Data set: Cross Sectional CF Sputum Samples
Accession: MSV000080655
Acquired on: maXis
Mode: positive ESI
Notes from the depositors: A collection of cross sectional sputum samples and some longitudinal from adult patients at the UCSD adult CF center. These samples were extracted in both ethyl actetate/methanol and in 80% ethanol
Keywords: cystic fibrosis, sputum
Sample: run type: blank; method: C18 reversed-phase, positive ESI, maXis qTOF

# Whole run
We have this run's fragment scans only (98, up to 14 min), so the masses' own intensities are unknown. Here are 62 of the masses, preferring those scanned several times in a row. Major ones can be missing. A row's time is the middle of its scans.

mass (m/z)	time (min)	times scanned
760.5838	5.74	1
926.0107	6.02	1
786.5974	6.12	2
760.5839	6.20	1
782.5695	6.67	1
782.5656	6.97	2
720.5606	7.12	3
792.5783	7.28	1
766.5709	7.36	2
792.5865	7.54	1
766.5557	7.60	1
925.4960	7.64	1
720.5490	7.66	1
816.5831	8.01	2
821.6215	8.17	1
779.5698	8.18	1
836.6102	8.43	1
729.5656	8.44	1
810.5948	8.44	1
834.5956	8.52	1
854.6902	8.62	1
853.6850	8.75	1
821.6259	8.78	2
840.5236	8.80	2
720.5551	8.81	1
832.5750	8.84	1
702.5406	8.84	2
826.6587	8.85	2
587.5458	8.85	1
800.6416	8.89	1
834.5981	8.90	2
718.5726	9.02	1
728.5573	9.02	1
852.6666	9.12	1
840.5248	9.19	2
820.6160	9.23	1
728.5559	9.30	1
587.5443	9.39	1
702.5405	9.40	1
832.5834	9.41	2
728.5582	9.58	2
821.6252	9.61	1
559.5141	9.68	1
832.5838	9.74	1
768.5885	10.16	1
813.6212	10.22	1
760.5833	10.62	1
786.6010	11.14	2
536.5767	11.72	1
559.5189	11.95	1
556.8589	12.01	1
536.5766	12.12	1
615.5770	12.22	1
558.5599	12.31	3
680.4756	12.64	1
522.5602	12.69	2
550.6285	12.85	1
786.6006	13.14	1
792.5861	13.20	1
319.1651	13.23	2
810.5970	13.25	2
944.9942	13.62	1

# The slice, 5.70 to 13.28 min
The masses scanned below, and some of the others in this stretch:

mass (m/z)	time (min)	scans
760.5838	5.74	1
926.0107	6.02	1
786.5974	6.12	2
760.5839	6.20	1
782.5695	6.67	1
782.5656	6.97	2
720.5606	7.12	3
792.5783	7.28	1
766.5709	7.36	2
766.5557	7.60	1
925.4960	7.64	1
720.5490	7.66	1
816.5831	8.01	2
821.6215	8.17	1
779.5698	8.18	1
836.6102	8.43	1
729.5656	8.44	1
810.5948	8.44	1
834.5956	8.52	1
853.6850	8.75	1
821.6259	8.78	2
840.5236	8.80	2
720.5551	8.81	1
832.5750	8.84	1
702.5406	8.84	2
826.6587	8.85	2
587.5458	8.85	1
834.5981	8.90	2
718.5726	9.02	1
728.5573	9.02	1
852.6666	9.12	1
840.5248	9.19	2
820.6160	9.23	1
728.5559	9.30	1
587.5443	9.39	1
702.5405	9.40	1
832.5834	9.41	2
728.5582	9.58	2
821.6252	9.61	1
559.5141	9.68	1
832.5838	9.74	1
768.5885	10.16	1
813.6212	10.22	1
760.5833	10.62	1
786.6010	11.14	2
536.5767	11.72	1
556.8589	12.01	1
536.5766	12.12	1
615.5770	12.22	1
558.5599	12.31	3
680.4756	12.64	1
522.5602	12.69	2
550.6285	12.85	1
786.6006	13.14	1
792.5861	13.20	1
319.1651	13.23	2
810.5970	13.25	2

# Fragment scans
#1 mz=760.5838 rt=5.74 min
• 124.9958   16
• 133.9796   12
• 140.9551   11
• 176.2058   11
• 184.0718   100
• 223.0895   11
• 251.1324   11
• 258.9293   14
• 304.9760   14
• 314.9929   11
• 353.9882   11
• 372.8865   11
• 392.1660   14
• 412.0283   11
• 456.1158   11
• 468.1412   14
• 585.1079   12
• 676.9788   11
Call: [M+H]+ of PC 34:1, C42H82NO8P (rule-based lipid annotation).

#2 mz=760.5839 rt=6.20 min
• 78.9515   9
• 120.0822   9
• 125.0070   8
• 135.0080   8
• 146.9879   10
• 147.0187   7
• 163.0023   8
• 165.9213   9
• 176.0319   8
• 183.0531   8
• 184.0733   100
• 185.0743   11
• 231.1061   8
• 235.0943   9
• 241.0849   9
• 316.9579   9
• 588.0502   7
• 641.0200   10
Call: Lipid: PC 34:1 (C42H82NO8P, [M+H]+). Sum composition; the individual chains are not resolved.
Fragment ions: m/z 176.0319 C2H11NO6P+

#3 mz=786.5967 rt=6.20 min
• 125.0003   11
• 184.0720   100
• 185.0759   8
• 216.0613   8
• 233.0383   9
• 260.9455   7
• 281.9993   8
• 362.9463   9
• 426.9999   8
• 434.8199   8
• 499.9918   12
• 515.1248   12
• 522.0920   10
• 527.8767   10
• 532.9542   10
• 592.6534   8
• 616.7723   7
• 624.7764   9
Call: phosphatidylcholine; PC 36:2; C44H84NO8P; [M+H]+.
Fragment ions: m/z 125.0003 C2H6O4P+

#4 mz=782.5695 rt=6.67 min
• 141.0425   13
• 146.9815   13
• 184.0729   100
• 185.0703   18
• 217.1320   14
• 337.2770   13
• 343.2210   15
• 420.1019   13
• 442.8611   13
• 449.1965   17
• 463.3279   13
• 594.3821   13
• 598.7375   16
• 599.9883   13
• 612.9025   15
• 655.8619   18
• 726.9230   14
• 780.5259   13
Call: Likely the lipid PC 36:4 (C44H80NO8P, [M+H]+).

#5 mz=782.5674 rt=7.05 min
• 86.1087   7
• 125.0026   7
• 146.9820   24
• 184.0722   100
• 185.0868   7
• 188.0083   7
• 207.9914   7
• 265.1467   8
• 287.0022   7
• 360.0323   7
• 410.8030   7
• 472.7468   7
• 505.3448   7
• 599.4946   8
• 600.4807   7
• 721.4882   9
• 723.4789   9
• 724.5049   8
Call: C44H81NO8P+; most likely C44H80NO8P as [M+H]+. No structure assigned. Confidence 0.90. Likely class: Glycerophospholipids.
Fragment ions: m/z 505.3448 C30H50O4P+

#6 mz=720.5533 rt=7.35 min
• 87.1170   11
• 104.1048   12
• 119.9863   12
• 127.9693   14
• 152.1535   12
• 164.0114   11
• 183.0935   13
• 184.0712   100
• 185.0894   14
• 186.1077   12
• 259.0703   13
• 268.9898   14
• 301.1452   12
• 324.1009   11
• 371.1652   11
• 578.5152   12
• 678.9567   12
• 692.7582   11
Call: Ion formula C39H79NO8P+; adduct and structure open.

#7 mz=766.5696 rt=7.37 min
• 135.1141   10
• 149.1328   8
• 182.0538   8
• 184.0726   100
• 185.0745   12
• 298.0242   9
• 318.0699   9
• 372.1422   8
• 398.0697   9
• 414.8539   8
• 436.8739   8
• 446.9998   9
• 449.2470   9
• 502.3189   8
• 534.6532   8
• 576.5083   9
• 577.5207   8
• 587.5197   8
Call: [M+H]+ of PC O-36:5, C44H80NO7P (rule-based lipid annotation).
Fragment ions: m/z 577.5207 C37H69O4+; m/z 576.5083 C33H71NO4P+; m/z 149.1328 C11H17+

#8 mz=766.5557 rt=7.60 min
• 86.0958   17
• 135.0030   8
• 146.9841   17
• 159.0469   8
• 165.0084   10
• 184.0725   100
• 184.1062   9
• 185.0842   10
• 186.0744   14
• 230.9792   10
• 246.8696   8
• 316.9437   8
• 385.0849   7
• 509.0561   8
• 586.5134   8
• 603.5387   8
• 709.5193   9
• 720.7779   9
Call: A weak lead: PC 32:0;O2, C40H80NO10P, [M+H]+. Confidence 0.54.
Fragment ions: m/z 603.5387 C39H71O4+; m/z 185.0842 C12H11NO+•; m/z 146.9841 C4H4O4P+; m/z 86.0958 C5H12N+

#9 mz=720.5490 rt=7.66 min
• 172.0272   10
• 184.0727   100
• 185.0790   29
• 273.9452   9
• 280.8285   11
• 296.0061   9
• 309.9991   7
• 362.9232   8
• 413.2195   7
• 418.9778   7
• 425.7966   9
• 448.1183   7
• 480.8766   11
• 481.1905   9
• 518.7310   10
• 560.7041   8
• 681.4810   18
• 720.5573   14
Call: [M+H]+ of PC 31:0, C39H78NO8P (rule-based lipid annotation). Only the total of carbons and double bonds is known.

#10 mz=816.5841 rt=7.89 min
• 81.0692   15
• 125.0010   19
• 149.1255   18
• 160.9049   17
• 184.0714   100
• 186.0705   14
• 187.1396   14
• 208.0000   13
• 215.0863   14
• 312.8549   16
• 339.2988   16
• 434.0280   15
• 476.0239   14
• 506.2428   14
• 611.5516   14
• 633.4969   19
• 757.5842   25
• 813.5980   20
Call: Tentative composition C46H84NNaO7P+. Another ion of the same compound would help confirm this.

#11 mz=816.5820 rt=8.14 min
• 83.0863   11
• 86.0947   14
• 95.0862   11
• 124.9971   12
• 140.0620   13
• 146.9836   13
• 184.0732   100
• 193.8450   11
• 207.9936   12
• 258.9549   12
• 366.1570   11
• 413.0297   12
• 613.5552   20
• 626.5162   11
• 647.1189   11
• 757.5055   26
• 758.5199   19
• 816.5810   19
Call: Tentative composition C46H84NNaO7P+. Another ion of the same compound would help confirm this. Confidence 0.65.
Fragment ions: m/z 816.5810 precursor; m/z 758.5199 C43H76NaO7P+•; m/z 626.5162 C40H68NO4+; m/z 146.9836 C4H4O4P+; m/z 95.0862 C7H11+; m/z 83.0863 C6H11+

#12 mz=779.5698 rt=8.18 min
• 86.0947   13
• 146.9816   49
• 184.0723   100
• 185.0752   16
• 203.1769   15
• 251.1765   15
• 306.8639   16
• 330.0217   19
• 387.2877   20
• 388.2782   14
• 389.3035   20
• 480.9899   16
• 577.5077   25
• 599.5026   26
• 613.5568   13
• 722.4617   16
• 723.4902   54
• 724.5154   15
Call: Tentative composition C44H80N2O7P+. Confidence 0.57.
Fragment ions: m/z 724.5154 C40H73N2O7P+•

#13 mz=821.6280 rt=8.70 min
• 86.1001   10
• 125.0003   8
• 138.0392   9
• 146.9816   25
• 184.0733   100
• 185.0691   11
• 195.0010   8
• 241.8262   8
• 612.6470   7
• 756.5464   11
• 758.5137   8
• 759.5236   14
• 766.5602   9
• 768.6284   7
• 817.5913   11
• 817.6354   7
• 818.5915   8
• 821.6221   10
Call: Tentative composition C48H87NO7P+. What was isolated is the M+1 isotope of that ion. Confidence 0.53.

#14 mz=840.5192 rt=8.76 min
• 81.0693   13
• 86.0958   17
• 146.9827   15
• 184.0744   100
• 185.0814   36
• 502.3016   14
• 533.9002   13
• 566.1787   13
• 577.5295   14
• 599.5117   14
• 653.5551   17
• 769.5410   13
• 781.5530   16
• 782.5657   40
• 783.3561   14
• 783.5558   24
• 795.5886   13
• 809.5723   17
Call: Unassigned.

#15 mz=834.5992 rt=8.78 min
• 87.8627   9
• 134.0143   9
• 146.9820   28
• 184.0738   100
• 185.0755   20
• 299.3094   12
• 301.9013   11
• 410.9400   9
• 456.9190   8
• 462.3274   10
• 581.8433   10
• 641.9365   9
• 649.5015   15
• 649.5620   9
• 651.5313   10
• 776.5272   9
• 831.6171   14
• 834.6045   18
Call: Likely the lipid PC 40:6 (C48H84NO8P, [M+H]+). Confidence 0.74.
Fragment ions: m/z 834.6045 precursor; m/z 776.5272 C44H75NO8P+

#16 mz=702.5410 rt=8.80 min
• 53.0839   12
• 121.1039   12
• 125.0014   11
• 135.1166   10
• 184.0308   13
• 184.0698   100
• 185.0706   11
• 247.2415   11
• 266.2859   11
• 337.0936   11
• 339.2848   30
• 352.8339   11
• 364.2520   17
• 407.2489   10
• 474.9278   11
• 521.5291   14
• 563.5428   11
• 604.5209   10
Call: Tentative composition C39H77NO7P+.

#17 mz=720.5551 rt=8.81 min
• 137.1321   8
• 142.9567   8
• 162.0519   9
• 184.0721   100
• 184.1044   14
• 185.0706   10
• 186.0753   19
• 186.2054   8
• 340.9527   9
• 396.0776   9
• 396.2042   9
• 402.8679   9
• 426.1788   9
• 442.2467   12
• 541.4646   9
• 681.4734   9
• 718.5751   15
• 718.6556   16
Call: Lipid: PC 31:0 (C39H78NO8P, [M+H]+).
Fragment ions: m/z 541.4646 C36H61O3+; m/z 137.1321 C10H17+

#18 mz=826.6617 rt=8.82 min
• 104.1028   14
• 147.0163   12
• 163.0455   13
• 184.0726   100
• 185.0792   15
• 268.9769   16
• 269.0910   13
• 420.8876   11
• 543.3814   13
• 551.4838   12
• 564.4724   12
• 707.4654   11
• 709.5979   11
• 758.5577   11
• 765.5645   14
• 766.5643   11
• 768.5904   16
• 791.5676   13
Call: Tentative composition C48H93NO7P+. A better scan would help confirm this.

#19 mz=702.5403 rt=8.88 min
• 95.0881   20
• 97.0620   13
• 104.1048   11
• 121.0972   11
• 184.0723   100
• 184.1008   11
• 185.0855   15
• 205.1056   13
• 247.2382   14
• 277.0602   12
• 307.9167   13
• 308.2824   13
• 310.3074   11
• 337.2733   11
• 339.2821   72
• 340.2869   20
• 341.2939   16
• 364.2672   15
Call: Tentative composition C39H77NO7P+. Confidence 0.78. Likely class: Glycerophospholipids.
Fragment ions: m/z 337.2733 C21H37O3+

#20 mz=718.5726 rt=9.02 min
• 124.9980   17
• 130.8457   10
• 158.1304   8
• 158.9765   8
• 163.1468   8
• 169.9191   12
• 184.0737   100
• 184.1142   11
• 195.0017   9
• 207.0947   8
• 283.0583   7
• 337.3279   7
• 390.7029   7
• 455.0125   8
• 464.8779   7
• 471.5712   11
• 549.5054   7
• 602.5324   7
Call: ether phosphatidylcholine; PC O-32:1; C40H80NO7P; [M+H]+. Sum composition; the individual chains are not resolved.
Fragment ions: m/z 549.5054 C39H65O+

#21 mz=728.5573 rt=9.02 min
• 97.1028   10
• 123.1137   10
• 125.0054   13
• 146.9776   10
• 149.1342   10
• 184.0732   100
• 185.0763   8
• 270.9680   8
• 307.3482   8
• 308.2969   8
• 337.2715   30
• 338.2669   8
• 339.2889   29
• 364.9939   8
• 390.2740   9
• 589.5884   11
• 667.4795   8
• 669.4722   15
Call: Tentative composition C41H79NO7P+. Confidence 0.74. Likely class: Glycerophospholipids.
Fragment ions: m/z 589.5884 C40H77O2+; m/z 390.2740 C20H41NO4P+; m/z 339.2889 C21H39O3+; m/z 338.2669 C20H36NO3+; m/z 337.2715 C21H37O3+

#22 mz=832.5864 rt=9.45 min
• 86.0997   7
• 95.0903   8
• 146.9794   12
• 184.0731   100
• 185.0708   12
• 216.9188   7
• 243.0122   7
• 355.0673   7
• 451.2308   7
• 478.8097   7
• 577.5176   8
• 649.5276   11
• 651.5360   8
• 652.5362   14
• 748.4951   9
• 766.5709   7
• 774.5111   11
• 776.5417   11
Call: C48H83NO8P+; most likely C48H82NO8P as [M+H]+. No structure assigned. Confidence 0.83. Likely class: Glycerophospholipids.
Fragment ions: m/z 774.5111 C44H73NO8P+; m/z 766.5709 C44H81NO7P+; m/z 748.4951 C42H71NO8P+; m/z 577.5176 C37H69O4+

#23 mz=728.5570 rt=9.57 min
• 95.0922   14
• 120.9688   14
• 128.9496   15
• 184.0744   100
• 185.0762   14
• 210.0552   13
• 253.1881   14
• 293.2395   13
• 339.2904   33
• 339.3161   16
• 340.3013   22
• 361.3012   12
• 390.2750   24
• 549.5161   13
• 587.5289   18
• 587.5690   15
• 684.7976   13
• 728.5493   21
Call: Tentative composition C41H79NO7P+. Confidence 0.57.
Fragment ions: m/z 390.2750 C20H41NO4P+; m/z 340.3013 C24H38N+; m/z 339.2904 C21H39O3+; m/z 210.0552 C13H8NO2+; m/z 120.9688 C2H2O4P+

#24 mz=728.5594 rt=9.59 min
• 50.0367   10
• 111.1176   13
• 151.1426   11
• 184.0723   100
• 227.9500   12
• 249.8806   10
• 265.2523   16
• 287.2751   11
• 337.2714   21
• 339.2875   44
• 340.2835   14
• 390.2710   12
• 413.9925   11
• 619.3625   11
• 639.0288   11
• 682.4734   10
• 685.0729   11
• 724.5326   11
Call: Tentative composition C41H79NO7P+. A better scan would help confirm this. Confidence 0.70.
Fragment ions: m/z 340.2835 C20H38NO3+; m/z 339.2875 C21H39O3+; m/z 337.2714 C21H37O3+; m/z 287.2751 C21H35+; m/z 265.2523 C18H33O+; m/z 111.1176 C8H15+

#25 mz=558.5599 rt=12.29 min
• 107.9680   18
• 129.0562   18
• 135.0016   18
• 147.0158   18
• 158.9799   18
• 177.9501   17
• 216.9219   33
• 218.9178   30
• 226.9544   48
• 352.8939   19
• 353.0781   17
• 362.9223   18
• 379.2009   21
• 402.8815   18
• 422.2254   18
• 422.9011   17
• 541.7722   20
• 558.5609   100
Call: Tentative composition C36H73NNaO+. Another ion of the same compound would help confirm this. Much of the strong signal is not assigned to this ion.

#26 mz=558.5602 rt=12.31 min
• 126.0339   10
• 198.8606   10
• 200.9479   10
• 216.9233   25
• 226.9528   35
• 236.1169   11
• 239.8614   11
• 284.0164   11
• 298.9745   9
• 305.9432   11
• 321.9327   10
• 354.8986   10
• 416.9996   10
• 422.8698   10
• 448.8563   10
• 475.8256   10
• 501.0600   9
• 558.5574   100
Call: Tentative composition C36H73NNaO+. Another ion of the same compound would help confirm this. Much of the strong signal is not assigned to this ion.

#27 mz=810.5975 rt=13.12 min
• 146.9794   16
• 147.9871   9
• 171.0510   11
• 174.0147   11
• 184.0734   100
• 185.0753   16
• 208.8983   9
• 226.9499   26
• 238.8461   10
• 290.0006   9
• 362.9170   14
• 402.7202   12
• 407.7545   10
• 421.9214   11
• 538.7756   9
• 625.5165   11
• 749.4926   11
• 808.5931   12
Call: Likely the lipid PC 38:4 (C46H84NO8P, [M+H]+).

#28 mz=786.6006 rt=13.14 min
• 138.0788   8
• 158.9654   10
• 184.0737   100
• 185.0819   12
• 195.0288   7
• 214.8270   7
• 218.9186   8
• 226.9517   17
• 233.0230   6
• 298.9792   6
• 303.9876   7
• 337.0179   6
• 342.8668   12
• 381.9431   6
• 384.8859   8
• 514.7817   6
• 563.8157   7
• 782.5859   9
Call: phosphatidylcholine; PC 36:2; C44H84NO8P; [M+H]+. Sum composition; the individual chains are not resolved.
Fragment ions: m/z 195.0288 C9H7O5+; m/z 185.0819 C9H13O4+

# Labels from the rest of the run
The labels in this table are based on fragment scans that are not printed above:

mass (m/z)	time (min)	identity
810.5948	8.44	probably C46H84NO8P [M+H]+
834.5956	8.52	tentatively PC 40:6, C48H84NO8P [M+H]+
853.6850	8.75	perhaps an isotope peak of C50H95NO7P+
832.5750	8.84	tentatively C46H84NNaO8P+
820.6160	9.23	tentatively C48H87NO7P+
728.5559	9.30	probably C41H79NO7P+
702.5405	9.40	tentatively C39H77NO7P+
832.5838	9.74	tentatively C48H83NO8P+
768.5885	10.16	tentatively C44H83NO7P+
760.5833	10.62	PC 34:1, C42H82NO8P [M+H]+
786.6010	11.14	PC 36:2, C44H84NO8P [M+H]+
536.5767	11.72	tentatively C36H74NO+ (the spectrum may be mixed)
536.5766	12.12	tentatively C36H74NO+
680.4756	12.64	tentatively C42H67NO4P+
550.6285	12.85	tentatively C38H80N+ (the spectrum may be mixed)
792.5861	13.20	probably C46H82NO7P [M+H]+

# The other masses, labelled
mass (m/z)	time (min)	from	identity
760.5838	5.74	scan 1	PC 34:1, C42H82NO8P [M+H]+
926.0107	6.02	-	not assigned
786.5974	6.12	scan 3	PC 36:2, C44H84NO8P [M+H]+
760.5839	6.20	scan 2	PC 34:1, C42H82NO8P [M+H]+
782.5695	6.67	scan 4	likely PC 36:4, C44H80NO8P [M+H]+
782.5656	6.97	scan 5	probably C44H80NO8P [M+H]+
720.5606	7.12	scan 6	probably C39H79NO8P+
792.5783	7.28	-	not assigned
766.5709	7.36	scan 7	PC O-36:5, C44H80NO7P [M+H]+
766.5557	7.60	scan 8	tentatively PC 32:0;O2, C40H80NO10P [M+H]+
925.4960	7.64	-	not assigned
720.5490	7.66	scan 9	PC 31:0, C39H78NO8P [M+H]+
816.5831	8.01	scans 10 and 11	tentatively C46H84NNaO7P+
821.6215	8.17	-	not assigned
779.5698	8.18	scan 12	tentatively C44H80N2O7P+
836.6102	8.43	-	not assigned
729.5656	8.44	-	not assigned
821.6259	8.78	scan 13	perhaps an isotope peak of C48H87NO7P+
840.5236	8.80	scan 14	not assigned
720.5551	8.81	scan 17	PC 31:0, C39H78NO8P [M+H]+
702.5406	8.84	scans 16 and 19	tentatively C39H77NO7P+
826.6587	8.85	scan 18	tentatively C48H93NO7P+
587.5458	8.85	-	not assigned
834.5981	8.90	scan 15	likely PC 40:6, C48H84NO8P [M+H]+
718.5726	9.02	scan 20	PC O-32:1, C40H80NO7P [M+H]+
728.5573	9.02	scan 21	tentatively C41H79NO7P+
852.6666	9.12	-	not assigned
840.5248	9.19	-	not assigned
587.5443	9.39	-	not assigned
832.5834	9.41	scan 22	probably C48H82NO8P [M+H]+
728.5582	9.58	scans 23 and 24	tentatively C41H79NO7P+
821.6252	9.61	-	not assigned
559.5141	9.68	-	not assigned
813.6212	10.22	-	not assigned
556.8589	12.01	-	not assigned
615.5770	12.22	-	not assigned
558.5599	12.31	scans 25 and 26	tentatively C36H73NNaO+ (the spectrum may be mixed)
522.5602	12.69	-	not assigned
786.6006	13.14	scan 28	PC 36:2, C44H84NO8P [M+H]+
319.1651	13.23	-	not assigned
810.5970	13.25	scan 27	likely PC 38:4, C46H84NO8P [M+H]+